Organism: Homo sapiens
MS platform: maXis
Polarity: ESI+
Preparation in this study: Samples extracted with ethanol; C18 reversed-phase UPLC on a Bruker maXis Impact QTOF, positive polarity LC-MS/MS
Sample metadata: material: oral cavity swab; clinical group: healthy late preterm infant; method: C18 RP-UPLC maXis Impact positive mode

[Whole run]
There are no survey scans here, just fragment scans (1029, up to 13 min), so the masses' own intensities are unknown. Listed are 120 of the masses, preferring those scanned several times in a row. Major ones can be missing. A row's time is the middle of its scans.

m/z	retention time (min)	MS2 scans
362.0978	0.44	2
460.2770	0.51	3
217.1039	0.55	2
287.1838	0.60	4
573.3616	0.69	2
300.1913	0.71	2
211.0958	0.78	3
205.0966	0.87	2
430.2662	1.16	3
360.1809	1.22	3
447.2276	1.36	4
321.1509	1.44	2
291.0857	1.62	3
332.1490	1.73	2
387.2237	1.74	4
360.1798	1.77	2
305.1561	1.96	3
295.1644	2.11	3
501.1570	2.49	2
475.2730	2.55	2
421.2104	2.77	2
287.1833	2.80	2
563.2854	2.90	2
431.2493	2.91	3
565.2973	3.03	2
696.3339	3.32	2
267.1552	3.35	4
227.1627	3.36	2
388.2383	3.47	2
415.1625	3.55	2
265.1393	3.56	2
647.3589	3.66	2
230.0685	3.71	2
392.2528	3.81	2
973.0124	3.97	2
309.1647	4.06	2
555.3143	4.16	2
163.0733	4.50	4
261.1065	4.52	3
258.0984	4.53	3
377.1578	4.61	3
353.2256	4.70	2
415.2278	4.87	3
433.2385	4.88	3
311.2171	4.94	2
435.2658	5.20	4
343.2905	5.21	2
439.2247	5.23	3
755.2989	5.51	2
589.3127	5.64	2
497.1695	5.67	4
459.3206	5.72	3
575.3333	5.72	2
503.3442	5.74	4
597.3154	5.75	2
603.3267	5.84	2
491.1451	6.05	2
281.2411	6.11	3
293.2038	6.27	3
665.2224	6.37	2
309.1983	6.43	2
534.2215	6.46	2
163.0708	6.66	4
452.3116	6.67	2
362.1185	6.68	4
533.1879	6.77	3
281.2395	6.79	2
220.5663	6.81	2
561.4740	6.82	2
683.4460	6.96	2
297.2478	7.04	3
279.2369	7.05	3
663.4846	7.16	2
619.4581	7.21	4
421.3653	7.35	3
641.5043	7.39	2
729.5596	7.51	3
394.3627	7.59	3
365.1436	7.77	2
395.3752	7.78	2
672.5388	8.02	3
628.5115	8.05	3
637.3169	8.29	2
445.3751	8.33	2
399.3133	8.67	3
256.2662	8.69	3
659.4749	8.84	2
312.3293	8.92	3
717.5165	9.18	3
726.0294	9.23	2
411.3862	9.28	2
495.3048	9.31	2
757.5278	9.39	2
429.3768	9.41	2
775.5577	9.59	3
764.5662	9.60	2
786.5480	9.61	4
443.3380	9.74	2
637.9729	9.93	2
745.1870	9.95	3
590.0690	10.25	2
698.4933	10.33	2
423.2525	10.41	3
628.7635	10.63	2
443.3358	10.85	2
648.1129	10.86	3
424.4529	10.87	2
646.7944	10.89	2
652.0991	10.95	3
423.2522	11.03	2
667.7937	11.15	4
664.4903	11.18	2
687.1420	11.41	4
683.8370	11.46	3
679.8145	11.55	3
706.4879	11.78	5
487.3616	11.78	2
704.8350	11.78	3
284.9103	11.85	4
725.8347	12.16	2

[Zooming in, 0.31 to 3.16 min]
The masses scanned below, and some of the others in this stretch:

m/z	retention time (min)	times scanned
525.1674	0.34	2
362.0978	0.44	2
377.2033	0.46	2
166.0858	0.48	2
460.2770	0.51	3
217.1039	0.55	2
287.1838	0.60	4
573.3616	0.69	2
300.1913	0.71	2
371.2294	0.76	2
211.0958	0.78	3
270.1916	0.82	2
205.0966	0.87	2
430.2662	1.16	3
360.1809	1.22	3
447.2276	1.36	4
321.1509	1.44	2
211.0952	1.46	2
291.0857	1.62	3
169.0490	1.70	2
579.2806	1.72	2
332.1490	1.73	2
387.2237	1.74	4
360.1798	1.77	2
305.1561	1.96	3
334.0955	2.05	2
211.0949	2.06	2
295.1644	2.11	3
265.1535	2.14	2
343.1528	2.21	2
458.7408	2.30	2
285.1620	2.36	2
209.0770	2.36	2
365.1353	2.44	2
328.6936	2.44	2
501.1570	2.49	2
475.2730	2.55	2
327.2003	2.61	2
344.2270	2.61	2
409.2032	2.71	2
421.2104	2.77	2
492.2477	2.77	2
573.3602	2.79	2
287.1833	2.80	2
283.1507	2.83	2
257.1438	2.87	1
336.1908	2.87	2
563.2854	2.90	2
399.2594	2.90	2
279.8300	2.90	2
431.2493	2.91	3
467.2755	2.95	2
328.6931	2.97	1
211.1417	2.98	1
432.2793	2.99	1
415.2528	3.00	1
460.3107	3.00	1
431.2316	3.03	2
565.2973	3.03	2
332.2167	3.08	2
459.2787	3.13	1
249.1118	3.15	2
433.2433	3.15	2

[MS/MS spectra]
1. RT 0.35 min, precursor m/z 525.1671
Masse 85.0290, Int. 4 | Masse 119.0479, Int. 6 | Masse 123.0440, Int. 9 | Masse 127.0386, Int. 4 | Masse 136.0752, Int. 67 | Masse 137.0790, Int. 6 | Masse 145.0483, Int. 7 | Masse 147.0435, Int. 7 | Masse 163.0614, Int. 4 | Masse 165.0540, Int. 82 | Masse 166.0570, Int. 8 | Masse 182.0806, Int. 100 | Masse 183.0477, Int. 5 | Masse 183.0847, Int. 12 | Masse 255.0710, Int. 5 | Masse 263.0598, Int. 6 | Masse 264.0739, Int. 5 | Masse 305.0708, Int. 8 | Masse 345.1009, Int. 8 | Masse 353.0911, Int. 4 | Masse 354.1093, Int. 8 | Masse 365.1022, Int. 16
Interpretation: Low-mass fragments fit 123.0440 C7H7O2+. Formula candidates: C27H29N2O7S+, score 0.11. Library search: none.

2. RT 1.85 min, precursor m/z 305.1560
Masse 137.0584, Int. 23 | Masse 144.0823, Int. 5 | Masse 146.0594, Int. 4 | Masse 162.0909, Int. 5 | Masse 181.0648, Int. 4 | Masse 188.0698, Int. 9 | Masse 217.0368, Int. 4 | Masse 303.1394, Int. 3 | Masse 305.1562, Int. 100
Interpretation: Tentative composition C12H26NaO7+. This ion alone may not settle the call.

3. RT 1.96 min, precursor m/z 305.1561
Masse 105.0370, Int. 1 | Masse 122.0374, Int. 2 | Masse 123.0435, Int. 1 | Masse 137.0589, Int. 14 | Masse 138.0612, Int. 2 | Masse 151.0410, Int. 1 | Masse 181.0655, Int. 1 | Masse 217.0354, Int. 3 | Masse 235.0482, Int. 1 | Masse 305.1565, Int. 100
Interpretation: Likely Hexaethylene glycol, OCCOCCOCCOCCOCCOCCO (C12H26O7, [M+Na]+). This ion alone may not settle the call. Confidence 0.80.
Fragment ions:
- 305.1565 precursor
- 137.0589 C8H9O2+

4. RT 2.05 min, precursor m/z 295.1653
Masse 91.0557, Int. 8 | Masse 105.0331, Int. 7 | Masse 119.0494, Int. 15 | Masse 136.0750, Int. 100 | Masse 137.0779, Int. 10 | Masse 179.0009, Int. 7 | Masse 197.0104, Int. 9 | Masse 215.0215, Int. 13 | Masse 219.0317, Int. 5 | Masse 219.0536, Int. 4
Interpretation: C15H23N2O4+; most likely C15H22N2O4 as [M+H]+. No structure assigned. A better scan would help confirm this. Confidence 0.82.
Fragment ions:
- 136.0750 C8H10NO+
- 119.0494 C8H7O+
- 105.0331 C7H5O+

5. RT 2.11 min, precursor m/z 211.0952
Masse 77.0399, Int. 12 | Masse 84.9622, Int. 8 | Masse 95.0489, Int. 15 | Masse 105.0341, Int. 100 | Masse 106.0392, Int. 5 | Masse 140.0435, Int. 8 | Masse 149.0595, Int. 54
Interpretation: Tentative composition C11H15O4+. A better scan would help confirm this.

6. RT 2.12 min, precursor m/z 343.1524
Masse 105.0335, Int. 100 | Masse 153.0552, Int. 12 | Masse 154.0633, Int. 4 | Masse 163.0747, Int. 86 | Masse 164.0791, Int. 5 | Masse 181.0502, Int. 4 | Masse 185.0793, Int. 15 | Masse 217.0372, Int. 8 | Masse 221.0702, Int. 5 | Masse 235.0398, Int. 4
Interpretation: Tentatively Di(propylene glycol) dibenzoate, CC(COCC(C)OC(=O)c1ccccc1)OC(=O)c1ccccc1 (C20H22O5, [M+H]+). Confidence 0.59. Likely class: Benzene and substituted derivatives.
Fragment ions:
- 185.0793 C9H13O4+
- 163.0747 C10H11O2+
- 105.0335 C7H5O+
Structure candidates for C20H22O5 [M+H]+, most likely first:
- Di(propylene glycol) dibenzoate, CC(COCC(C)OC(=O)c1ccccc1)OC(=O)c1ccccc1: 59%
- 2-(2-benzoyloxypropoxy)propyl benzoate, CC(COC(=O)c1ccccc1)OCC(C)OC(=O)c1ccccc1: 11%
- 3-(3-benzoyloxypropoxy)propyl benzoate, O=C(OCCCOCCCOC(=O)c1ccccc1)c1ccccc1: 10%
- 2-(1-benzoyloxypropan-2-yloxy)propyl benzoate, CC(COC(=O)c1ccccc1)OC(C)COC(=O)c1ccccc1: 9%
- other: 11%

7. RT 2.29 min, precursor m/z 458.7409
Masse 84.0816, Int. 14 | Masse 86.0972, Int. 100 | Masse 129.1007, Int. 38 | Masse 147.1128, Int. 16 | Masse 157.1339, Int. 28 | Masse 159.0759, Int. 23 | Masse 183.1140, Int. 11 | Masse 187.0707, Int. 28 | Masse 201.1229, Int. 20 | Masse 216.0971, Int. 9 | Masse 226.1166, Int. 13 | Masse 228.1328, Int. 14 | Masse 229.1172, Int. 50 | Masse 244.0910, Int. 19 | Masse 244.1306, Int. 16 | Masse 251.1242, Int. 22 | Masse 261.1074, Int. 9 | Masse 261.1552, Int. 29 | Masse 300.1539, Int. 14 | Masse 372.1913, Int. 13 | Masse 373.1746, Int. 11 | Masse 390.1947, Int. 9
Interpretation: Low-mass fragments fit 159.0759 C6H11N2O3+. No formula scored well. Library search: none.

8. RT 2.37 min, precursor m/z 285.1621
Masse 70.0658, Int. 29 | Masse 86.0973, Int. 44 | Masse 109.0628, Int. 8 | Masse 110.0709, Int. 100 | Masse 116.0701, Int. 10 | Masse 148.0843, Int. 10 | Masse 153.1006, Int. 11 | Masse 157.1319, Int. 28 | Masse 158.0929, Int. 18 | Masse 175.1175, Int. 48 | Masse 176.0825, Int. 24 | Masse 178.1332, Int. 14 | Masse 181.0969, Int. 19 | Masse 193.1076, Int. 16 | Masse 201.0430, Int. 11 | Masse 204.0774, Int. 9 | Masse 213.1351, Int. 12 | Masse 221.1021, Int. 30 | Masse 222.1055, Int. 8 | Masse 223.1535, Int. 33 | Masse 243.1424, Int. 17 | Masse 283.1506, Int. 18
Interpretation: Low-mass fragments fit 116.0701 C5H10NO2+, 70.0658 C4H8N+. No formula scored well. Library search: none.

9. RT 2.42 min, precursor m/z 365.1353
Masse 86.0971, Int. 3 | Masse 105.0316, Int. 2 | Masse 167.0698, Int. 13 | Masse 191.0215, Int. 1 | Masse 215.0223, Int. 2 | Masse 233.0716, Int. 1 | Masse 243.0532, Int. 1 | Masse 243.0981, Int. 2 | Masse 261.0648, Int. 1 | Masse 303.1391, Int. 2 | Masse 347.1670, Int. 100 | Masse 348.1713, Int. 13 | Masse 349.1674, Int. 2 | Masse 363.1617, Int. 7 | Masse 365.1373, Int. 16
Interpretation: Tentative composition C20H22NaO5+. This ion alone may not settle the call. Some main peaks are unassigned, so the spectrum may be mixed.

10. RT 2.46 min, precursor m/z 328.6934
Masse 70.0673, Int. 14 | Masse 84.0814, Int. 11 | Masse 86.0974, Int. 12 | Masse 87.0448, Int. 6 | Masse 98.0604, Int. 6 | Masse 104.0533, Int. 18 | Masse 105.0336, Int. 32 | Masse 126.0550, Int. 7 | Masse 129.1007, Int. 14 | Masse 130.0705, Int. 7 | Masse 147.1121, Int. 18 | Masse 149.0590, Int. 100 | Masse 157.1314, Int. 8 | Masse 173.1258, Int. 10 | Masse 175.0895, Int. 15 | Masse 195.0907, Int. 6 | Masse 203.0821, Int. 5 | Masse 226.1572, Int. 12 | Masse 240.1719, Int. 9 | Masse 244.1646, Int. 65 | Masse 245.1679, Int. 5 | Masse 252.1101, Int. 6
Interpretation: Low-mass fragments fit 126.0550 C6H8NO2+, 98.0604 C5H8NO+, 84.0814 C5H10N+. No formula scored well. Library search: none.

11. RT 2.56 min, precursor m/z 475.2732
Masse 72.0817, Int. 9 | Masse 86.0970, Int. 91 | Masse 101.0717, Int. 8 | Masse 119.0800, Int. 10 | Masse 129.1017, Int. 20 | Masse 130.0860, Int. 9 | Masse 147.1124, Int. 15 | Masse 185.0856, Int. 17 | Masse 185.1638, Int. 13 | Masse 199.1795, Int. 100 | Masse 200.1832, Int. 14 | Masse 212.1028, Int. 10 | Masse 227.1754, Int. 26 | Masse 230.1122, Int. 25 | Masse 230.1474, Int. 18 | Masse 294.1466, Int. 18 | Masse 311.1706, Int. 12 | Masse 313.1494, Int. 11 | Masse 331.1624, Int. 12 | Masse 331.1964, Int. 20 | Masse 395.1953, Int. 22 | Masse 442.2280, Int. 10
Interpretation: Low-mass fragments fit 147.1124 C6H15N2O2+, 130.0860 C6H12NO2+, 86.0970 C5H12N+. No formula scored well. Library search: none.

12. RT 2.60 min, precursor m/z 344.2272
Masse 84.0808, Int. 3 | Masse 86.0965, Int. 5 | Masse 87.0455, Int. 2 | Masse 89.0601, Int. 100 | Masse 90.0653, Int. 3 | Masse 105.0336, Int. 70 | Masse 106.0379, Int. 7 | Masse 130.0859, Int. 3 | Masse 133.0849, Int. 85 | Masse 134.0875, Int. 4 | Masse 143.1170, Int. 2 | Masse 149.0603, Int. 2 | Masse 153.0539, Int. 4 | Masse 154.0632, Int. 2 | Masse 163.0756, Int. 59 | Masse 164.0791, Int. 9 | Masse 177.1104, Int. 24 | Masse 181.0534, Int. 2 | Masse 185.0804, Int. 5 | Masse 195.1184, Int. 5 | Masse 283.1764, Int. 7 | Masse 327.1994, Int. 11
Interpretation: Likely heptaethylene glycol, OCCOCCOCCOCCOCCOCCOCCO (C14H30O8, [M+NH4]+). Confidence 0.88. Likely class: Organooxygen compounds.
Fragment ions:
- 327.1994 C14H31O8+
- 185.0804 C9H13O4+
- 177.1104 C8H17O4+ (piece *CCOCCOCCOCCO)
- 163.0756 C10H11O2+
- 133.0849 C6H13O3+ (piece *CCOCCOCCO)
- 105.0336 C7H5O+
- 89.0601 C4H9O2+ (piece *CCOCCO)
Structure candidates for C14H30O8 [M+NH4]+, most likely first:
- heptaethylene glycol, OCCOCCOCCOCCOCCOCCOCCO: 88%
- other: 12%

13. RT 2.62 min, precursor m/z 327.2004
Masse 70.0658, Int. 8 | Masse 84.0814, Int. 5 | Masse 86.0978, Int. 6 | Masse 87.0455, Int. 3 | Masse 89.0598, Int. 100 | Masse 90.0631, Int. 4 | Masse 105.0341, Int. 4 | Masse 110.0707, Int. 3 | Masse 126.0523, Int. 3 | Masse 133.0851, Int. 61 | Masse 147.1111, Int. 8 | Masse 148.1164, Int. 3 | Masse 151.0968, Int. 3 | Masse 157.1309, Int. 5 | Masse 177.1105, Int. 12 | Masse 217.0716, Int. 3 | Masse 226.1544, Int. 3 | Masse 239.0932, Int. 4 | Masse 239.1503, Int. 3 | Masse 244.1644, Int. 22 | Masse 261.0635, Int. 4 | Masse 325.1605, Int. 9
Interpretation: Appears at about the same time as scan 12, and together they fit one molecule, C14H30O8, as [M+NH4]+ there and [M+H]+ here. heptaethylene glycol, OCCOCCOCCOCCOCCOCCOCCO; C14H30O8, [M+H]+. No standard was run. A better scan would help confirm this. Confidence 0.93.
Fragment ions:
- 177.1105 C8H17O4+ (piece *CCOCCOCCOCCO)
- 133.0851 C6H13O3+ (piece *CCOCCOCCO)
- 89.0598 C4H9O2+ (piece *CCOCCO)
Structure candidates for C14H30O8 [M+H]+, most likely first:
- heptaethylene glycol, OCCOCCOCCOCCOCCOCCOCCO: 93%
- other: 7%

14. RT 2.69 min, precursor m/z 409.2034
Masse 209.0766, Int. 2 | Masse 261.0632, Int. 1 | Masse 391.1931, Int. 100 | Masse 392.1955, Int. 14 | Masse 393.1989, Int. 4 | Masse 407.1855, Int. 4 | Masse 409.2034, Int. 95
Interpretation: Mass differences fit H2O to 391.1931. No formula scored well. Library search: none.

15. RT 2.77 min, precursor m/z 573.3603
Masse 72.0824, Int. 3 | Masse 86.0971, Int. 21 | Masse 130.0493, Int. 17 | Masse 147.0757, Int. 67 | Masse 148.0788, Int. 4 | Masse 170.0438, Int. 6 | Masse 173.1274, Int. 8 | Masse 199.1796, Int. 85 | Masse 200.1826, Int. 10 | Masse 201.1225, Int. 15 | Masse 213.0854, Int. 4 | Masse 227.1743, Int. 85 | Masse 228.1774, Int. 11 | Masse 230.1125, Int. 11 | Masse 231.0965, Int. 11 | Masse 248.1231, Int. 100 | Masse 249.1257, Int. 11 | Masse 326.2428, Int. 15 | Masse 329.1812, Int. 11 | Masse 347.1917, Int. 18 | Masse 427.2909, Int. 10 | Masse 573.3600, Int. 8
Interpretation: [M+H]+ of C26H48N6O8; a weak lead is CCC(C)C(NC(=O)C(N)CC(C)C)C(=O)NC(C(=O)NC(C(=O)NC(CCC(N)=O)C(=O)O)C(C)O)C(C)C or something close to it. Confidence 0.52.
Fragment ions:
- 573.3600 precursor
- 427.2909 C21H39N4O5+
- 347.1917 C14H27N4O6+
- 329.1812 C14H25N4O5+
- 326.2428 C17H32N3O3+
- 248.1231 C9H18N3O5+
- 231.0965 C9H15N2O5+
- 230.1125 C9H16N3O4+
- 227.1743 C12H23N2O2+
- 201.1225 C9H17N2O3+
- 199.1796 C11H23N2O+
- 173.1274 C8H17N2O2+
- 170.0438 C7H8NO4+
- 147.0757 C5H11N2O3+
- 130.0493 C5H8NO3+
- 86.0971 C5H12N+
Structure candidates for C26H48N6O8 [M+H]+, most likely first:
- CCC(C)C(NC(=O)C(N)CC(C)C)C(=O)NC(C(=O)NC(C(=O)NC(CCC(N)=O)C(=O)O)C(C)O)C(C)C: 25%
- other: 75%

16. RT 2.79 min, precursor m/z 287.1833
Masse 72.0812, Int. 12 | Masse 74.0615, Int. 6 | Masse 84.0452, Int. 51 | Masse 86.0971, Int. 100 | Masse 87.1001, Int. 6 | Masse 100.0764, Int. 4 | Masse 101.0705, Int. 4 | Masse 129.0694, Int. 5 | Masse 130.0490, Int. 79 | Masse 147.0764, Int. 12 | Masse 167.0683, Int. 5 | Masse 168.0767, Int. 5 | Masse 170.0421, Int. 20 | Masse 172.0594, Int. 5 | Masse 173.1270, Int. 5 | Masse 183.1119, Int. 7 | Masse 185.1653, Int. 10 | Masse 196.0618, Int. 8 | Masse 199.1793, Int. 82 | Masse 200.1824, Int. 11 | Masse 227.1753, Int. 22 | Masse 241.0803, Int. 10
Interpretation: Low-mass fragments fit 72.0812 C4H10N+. No formula scored well. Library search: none.

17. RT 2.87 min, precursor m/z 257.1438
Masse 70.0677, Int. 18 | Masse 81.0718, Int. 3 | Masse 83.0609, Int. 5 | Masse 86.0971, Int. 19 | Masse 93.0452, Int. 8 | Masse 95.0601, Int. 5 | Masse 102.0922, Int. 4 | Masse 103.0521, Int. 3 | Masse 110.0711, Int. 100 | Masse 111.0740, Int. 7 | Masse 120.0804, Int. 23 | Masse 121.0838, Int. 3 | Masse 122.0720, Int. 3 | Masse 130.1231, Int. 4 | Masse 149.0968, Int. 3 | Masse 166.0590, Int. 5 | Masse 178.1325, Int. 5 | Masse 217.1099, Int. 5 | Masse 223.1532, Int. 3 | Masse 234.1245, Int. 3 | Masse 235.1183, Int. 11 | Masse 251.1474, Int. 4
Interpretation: Low-mass fragments fit 120.0804 C8H10N+, 83.0609 C4H7N2+. No formula scored well. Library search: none.

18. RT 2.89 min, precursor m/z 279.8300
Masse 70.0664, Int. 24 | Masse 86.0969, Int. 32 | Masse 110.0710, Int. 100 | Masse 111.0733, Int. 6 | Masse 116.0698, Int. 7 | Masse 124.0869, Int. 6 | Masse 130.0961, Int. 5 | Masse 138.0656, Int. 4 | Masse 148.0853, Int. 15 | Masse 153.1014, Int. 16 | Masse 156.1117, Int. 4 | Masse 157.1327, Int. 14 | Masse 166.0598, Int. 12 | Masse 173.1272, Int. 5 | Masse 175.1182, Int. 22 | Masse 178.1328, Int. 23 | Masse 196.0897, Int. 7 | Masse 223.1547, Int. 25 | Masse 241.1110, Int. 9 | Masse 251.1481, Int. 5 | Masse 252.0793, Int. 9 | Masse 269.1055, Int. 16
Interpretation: No formula scored well. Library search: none.

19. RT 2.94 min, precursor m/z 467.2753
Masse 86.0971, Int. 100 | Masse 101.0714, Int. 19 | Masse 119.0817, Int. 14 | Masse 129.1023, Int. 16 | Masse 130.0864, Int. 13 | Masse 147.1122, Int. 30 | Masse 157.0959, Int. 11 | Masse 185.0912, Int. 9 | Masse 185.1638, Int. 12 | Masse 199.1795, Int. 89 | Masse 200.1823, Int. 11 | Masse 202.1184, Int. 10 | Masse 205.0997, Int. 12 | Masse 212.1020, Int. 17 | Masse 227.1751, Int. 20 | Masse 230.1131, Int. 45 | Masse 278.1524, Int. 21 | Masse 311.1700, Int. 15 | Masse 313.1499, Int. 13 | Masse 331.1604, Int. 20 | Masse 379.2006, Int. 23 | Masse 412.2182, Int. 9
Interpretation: Low-mass fragments fit 147.1122 C6H15N2O2+, 130.0864 C6H12NO2+, 129.1023 C6H13N2O+, 101.0714 C4H9N2O+. No formula scored well. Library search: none.

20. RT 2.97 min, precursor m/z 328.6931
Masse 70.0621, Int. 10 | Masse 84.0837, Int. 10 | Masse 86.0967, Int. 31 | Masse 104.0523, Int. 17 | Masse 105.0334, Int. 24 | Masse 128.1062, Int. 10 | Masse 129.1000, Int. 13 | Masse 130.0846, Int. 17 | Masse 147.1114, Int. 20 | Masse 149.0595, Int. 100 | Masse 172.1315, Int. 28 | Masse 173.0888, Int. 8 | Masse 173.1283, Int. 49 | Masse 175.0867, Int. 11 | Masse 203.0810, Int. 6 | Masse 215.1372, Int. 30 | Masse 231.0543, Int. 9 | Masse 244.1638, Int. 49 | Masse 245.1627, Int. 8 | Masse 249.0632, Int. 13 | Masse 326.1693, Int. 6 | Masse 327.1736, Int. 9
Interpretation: Low-mass fragments fit 86.0967 C5H12N+. No formula scored well. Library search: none.

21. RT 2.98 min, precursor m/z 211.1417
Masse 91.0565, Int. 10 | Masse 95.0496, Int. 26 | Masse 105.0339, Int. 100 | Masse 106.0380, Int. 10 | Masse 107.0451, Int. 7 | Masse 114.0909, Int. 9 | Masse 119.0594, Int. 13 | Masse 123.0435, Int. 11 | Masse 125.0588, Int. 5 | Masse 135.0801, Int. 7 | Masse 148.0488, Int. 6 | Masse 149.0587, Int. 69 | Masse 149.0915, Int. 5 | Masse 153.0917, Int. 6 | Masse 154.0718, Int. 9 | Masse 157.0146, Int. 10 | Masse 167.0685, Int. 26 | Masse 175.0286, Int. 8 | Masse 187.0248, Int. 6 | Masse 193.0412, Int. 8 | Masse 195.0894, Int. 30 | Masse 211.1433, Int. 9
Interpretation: No formula scored well. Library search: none.

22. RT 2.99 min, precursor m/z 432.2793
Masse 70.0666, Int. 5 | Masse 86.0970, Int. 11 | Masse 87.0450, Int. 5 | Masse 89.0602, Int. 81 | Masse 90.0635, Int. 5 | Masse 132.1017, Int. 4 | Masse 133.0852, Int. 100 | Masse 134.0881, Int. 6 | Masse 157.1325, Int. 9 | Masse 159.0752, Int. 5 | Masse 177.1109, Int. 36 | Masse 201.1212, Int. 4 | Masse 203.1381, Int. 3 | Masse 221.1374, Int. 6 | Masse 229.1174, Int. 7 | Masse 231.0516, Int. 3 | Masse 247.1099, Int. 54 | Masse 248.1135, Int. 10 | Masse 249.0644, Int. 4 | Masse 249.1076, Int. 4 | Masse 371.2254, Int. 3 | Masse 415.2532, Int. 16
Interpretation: Likely Nonaethylene glycol, OCCOCCOCCOCCOCCOCCOCCOCCOCCO (C18H38O10, [M+NH4]+). Confidence 0.75. Likely class: Organooxygen compounds.
Fragment ions:
- 415.2532 C18H39O10+
- 221.1374 C10H21O5+ (piece *CCOCCOCCOCCOCCO)
- 177.1109 C8H17O4+ (piece *CCOCCOCCOCCO)
- 133.0852 C6H13O3+ (piece *CCOCCOCCO)
- 89.0602 C4H9O2+ (piece *CCOCCO)
Structure candidates for C18H38O10 [M+NH4]+, most likely first:
- Nonaethylene glycol, OCCOCCOCCOCCOCCOCCOCCOCCOCCO: 75%
- other: 25%

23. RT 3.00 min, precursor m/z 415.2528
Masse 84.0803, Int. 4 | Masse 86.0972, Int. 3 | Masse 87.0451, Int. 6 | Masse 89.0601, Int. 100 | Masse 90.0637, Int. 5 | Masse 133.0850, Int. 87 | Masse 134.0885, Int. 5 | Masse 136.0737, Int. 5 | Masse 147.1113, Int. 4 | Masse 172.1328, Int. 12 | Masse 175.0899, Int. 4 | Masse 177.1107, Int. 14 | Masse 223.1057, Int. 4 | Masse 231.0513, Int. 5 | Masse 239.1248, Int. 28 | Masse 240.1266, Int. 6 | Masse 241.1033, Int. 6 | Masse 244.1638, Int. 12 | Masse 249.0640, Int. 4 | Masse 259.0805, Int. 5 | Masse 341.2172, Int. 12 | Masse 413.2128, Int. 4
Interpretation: Elutes with scan 22, and the two masses fit one molecule, C18H38O10, as [M+NH4]+ there and [M+H]+ here. Likely Nonaethylene glycol, OCCOCCOCCOCCOCCOCCOCCOCCOCCO (C18H38O10, [M+H]+). Confidence 0.80.
Fragment ions:
- 341.2172 C15H33O8+ (piece *COCCOCCOCCOCCOCCOCCOCCO)
- 177.1107 C8H17O4+ (piece *CCOCCOCCOCCO)
- 133.0850 C6H13O3+ (piece *CCOCCOCCO)
- 89.0601 C4H9O2+ (piece *CCOCCO)
Structure candidates for C18H38O10 [M+H]+, most likely first:
- Nonaethylene glycol, OCCOCCOCCOCCOCCOCCOCCOCCOCCO: 80%
- other: 20%

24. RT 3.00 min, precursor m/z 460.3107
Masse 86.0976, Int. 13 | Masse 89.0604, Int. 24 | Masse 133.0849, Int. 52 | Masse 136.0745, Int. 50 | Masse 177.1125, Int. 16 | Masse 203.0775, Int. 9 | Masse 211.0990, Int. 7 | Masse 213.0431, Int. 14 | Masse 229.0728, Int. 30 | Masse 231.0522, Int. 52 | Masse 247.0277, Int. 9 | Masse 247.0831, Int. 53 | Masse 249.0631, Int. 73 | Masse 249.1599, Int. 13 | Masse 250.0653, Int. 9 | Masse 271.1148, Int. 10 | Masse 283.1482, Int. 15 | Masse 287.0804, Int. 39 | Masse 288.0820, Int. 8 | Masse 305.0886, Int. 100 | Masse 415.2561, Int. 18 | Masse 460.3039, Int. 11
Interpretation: Tentative composition C20H46NO10+. A better scan would help confirm this.

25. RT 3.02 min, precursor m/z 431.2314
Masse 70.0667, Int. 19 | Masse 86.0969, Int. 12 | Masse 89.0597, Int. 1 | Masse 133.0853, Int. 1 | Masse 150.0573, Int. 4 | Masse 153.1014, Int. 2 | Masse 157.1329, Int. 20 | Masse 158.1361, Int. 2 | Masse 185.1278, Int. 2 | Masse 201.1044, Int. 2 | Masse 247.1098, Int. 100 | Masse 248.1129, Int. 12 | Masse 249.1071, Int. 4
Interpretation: C19H35N4O5S+; most likely C19H34N4O5S as [M+H]+. No structure assigned. Confidence 0.97. Likely class: Polypeptides.
Fragment ions:
- 247.1098 C10H19N2O3S+
- 157.1329 C8H17N2O+
- 86.0969 C5H12N+
Structure candidates for C19H34N4O5S [M+H]+, most likely first:
- CCC(C)C(NC(=O)C(C)N)C(=O)N1CCCC1C(=O)NC(CCSC)C(=O)O: 26%
- CSCCC(NC(=O)C1CCCN1C(=O)C(CC(C)C)NC(=O)C(C)N)C(=O)O: 16%
- other: 58%

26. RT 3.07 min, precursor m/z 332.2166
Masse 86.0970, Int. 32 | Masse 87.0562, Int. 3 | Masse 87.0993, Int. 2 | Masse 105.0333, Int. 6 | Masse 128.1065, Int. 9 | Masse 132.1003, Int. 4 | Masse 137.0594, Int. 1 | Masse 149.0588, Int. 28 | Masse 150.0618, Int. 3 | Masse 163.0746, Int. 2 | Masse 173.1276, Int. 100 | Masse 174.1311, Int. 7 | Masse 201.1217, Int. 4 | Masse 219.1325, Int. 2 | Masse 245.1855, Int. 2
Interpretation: C15H30N3O5+; most likely C15H29N3O5 as [M+H]+. No structure assigned. Confidence 0.96. Likely class: Carboxylic acids and derivatives.
Fragment ions:
- 173.1276 C8H17N2O2+
- 149.0588 C9H9O2+
- 128.1065 C7H14NO+
- 105.0333 C7H5O+
- 86.0970 C5H12N+
Structure candidates for C15H29N3O5 [M+H]+, most likely first:
- Ser-Ile-Ile, CCC(C)C(NC(=O)C(NC(=O)C(N)CO)C(C)CC)C(=O)O: 16%
- Ser-Ile-Leu, CCC(C)C(NC(=O)C(N)CO)C(=O)NC(CC(C)C)C(=O)O: 10%
- Ser-Leu-Leu, CC(C)CC(NC(=O)C(CC(C)C)NC(=O)C(N)CO)C(=O)O: 4%
- Ser-Leu-Ile, CCC(C)C(NC(=O)C(CC(C)C)NC(=O)C(N)CO)C(=O)O: 4%
- other: 66%

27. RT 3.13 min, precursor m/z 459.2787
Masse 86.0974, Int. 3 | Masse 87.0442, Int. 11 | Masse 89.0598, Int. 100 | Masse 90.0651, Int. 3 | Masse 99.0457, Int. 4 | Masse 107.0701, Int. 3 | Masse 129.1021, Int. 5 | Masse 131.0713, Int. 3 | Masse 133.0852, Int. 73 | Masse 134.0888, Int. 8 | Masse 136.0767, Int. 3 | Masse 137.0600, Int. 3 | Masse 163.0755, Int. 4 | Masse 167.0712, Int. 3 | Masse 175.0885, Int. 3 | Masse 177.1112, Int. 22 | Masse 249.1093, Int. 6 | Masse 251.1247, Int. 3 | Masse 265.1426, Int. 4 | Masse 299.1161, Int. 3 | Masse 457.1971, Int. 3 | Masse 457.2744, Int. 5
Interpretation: Likely decaethylene glycol, OCCOCCOCCOCCOCCOCCOCCOCCOCCOCCO (C20H42O11, [M+H]+). Confidence 0.88. Likely class: Organooxygen compounds.
Fragment ions:
- 177.1112 C8H17O4+ (piece *CCOCCOCCOCCO)
- 163.0755 C10H11O2+
- 133.0852 C6H13O3+ (piece *CCOCCOCCO)
- 89.0598 C4H9O2+ (piece *CCOCCO)
- 87.0442 C4H7O2+
Structure candidates for C20H42O11 [M+H]+, most likely first:
- decaethylene glycol, OCCOCCOCCOCCOCCOCCOCCOCCOCCOCCO: 88%
- other: 12%

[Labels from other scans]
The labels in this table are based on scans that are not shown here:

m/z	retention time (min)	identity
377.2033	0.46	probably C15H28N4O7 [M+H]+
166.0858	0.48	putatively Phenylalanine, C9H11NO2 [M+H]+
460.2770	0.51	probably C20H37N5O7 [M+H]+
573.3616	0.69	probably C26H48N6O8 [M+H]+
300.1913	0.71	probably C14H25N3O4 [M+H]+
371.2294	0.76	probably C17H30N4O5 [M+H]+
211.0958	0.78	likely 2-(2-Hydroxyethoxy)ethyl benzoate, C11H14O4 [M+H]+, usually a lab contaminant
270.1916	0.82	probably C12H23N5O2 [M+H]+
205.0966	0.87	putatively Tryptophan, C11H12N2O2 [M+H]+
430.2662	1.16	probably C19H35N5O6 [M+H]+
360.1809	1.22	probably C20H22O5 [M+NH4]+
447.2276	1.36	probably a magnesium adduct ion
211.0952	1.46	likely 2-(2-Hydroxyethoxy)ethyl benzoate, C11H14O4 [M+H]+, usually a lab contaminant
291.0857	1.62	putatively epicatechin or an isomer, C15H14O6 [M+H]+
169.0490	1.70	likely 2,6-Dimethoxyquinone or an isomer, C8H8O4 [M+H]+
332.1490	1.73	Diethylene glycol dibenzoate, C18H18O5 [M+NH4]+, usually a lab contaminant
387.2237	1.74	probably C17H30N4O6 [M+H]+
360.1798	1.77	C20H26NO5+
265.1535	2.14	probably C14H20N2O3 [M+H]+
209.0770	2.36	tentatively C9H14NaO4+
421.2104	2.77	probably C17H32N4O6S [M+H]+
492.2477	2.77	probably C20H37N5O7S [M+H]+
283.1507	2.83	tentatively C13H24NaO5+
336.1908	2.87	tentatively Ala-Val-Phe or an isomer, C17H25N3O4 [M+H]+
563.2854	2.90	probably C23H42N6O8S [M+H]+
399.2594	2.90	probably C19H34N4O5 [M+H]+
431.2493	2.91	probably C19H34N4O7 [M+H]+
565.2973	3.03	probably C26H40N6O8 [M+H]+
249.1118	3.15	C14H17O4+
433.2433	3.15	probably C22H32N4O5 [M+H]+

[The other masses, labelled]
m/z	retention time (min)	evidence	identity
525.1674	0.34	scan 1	unlabelled
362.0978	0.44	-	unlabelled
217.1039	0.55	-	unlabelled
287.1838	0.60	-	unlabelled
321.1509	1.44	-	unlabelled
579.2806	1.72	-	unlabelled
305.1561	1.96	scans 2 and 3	likely Hexaethylene glycol, C12H26O7 [M+Na]+, usually a lab contaminant
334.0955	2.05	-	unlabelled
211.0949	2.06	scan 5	tentatively C11H15O4+
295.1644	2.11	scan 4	probably C15H22N2O4 [M+H]+
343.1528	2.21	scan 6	tentatively Di(propylene glycol) dibenzoate, C20H22O5 [M+H]+, usually a lab contaminant
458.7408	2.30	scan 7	unlabelled
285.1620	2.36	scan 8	unlabelled
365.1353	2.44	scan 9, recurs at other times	tentatively C20H22NaO5+ (the spectrum may be mixed) (perhaps background, or a peak's tail)
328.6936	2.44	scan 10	unlabelled
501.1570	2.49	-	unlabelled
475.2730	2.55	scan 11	unlabelled
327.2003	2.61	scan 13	likely heptaethylene glycol, C14H30O8 [M+H]+, usually a lab contaminant
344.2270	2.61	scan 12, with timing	probably [M+NH4]+ of the molecule that gives 327.2003 (likely heptaethylene glycol), usually a lab contaminant
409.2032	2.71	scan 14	unlabelled
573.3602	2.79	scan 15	tentatively CCC(C)C(NC(=O)C(N)CC(C)C)C(=O)NC(C(=O)NC(C(=O)NC(CCC(N)=O)C(=O)O)C(C)O)C(C)C or an isomer, C26H48N6O8 [M+H]+
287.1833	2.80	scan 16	unlabelled
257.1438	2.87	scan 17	unlabelled
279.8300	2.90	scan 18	unlabelled
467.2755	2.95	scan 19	unlabelled
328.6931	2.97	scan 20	unlabelled
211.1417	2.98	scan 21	unlabelled
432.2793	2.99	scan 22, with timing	probably [M+NH4]+ of the molecule that gives 415.2528 (likely Nonaethylene glycol), usually a lab contaminant
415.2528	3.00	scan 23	likely Nonaethylene glycol, C18H38O10 [M+H]+, usually a lab contaminant
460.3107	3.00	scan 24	tentatively C20H46NO10+
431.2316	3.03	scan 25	probably C19H34N4O5S [M+H]+
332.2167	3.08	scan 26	probably C15H29N3O5 [M+H]+
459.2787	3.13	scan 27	likely decaethylene glycol, C20H42O11 [M+H]+, usually a lab contaminant

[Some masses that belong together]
- At 2.61 min, 2 masses probably come from one molecule, likely heptaethylene glycol (C14H30O8), usually a lab contaminant: 327.2003 [M+H]+ and 344.2270 [M+NH4]+.
- At 3.00 min, 2 masses probably come from one molecule, likely Nonaethylene glycol (C18H38O10), usually a lab contaminant: 415.2528 [M+H]+ and 432.2793 [M+NH4]+.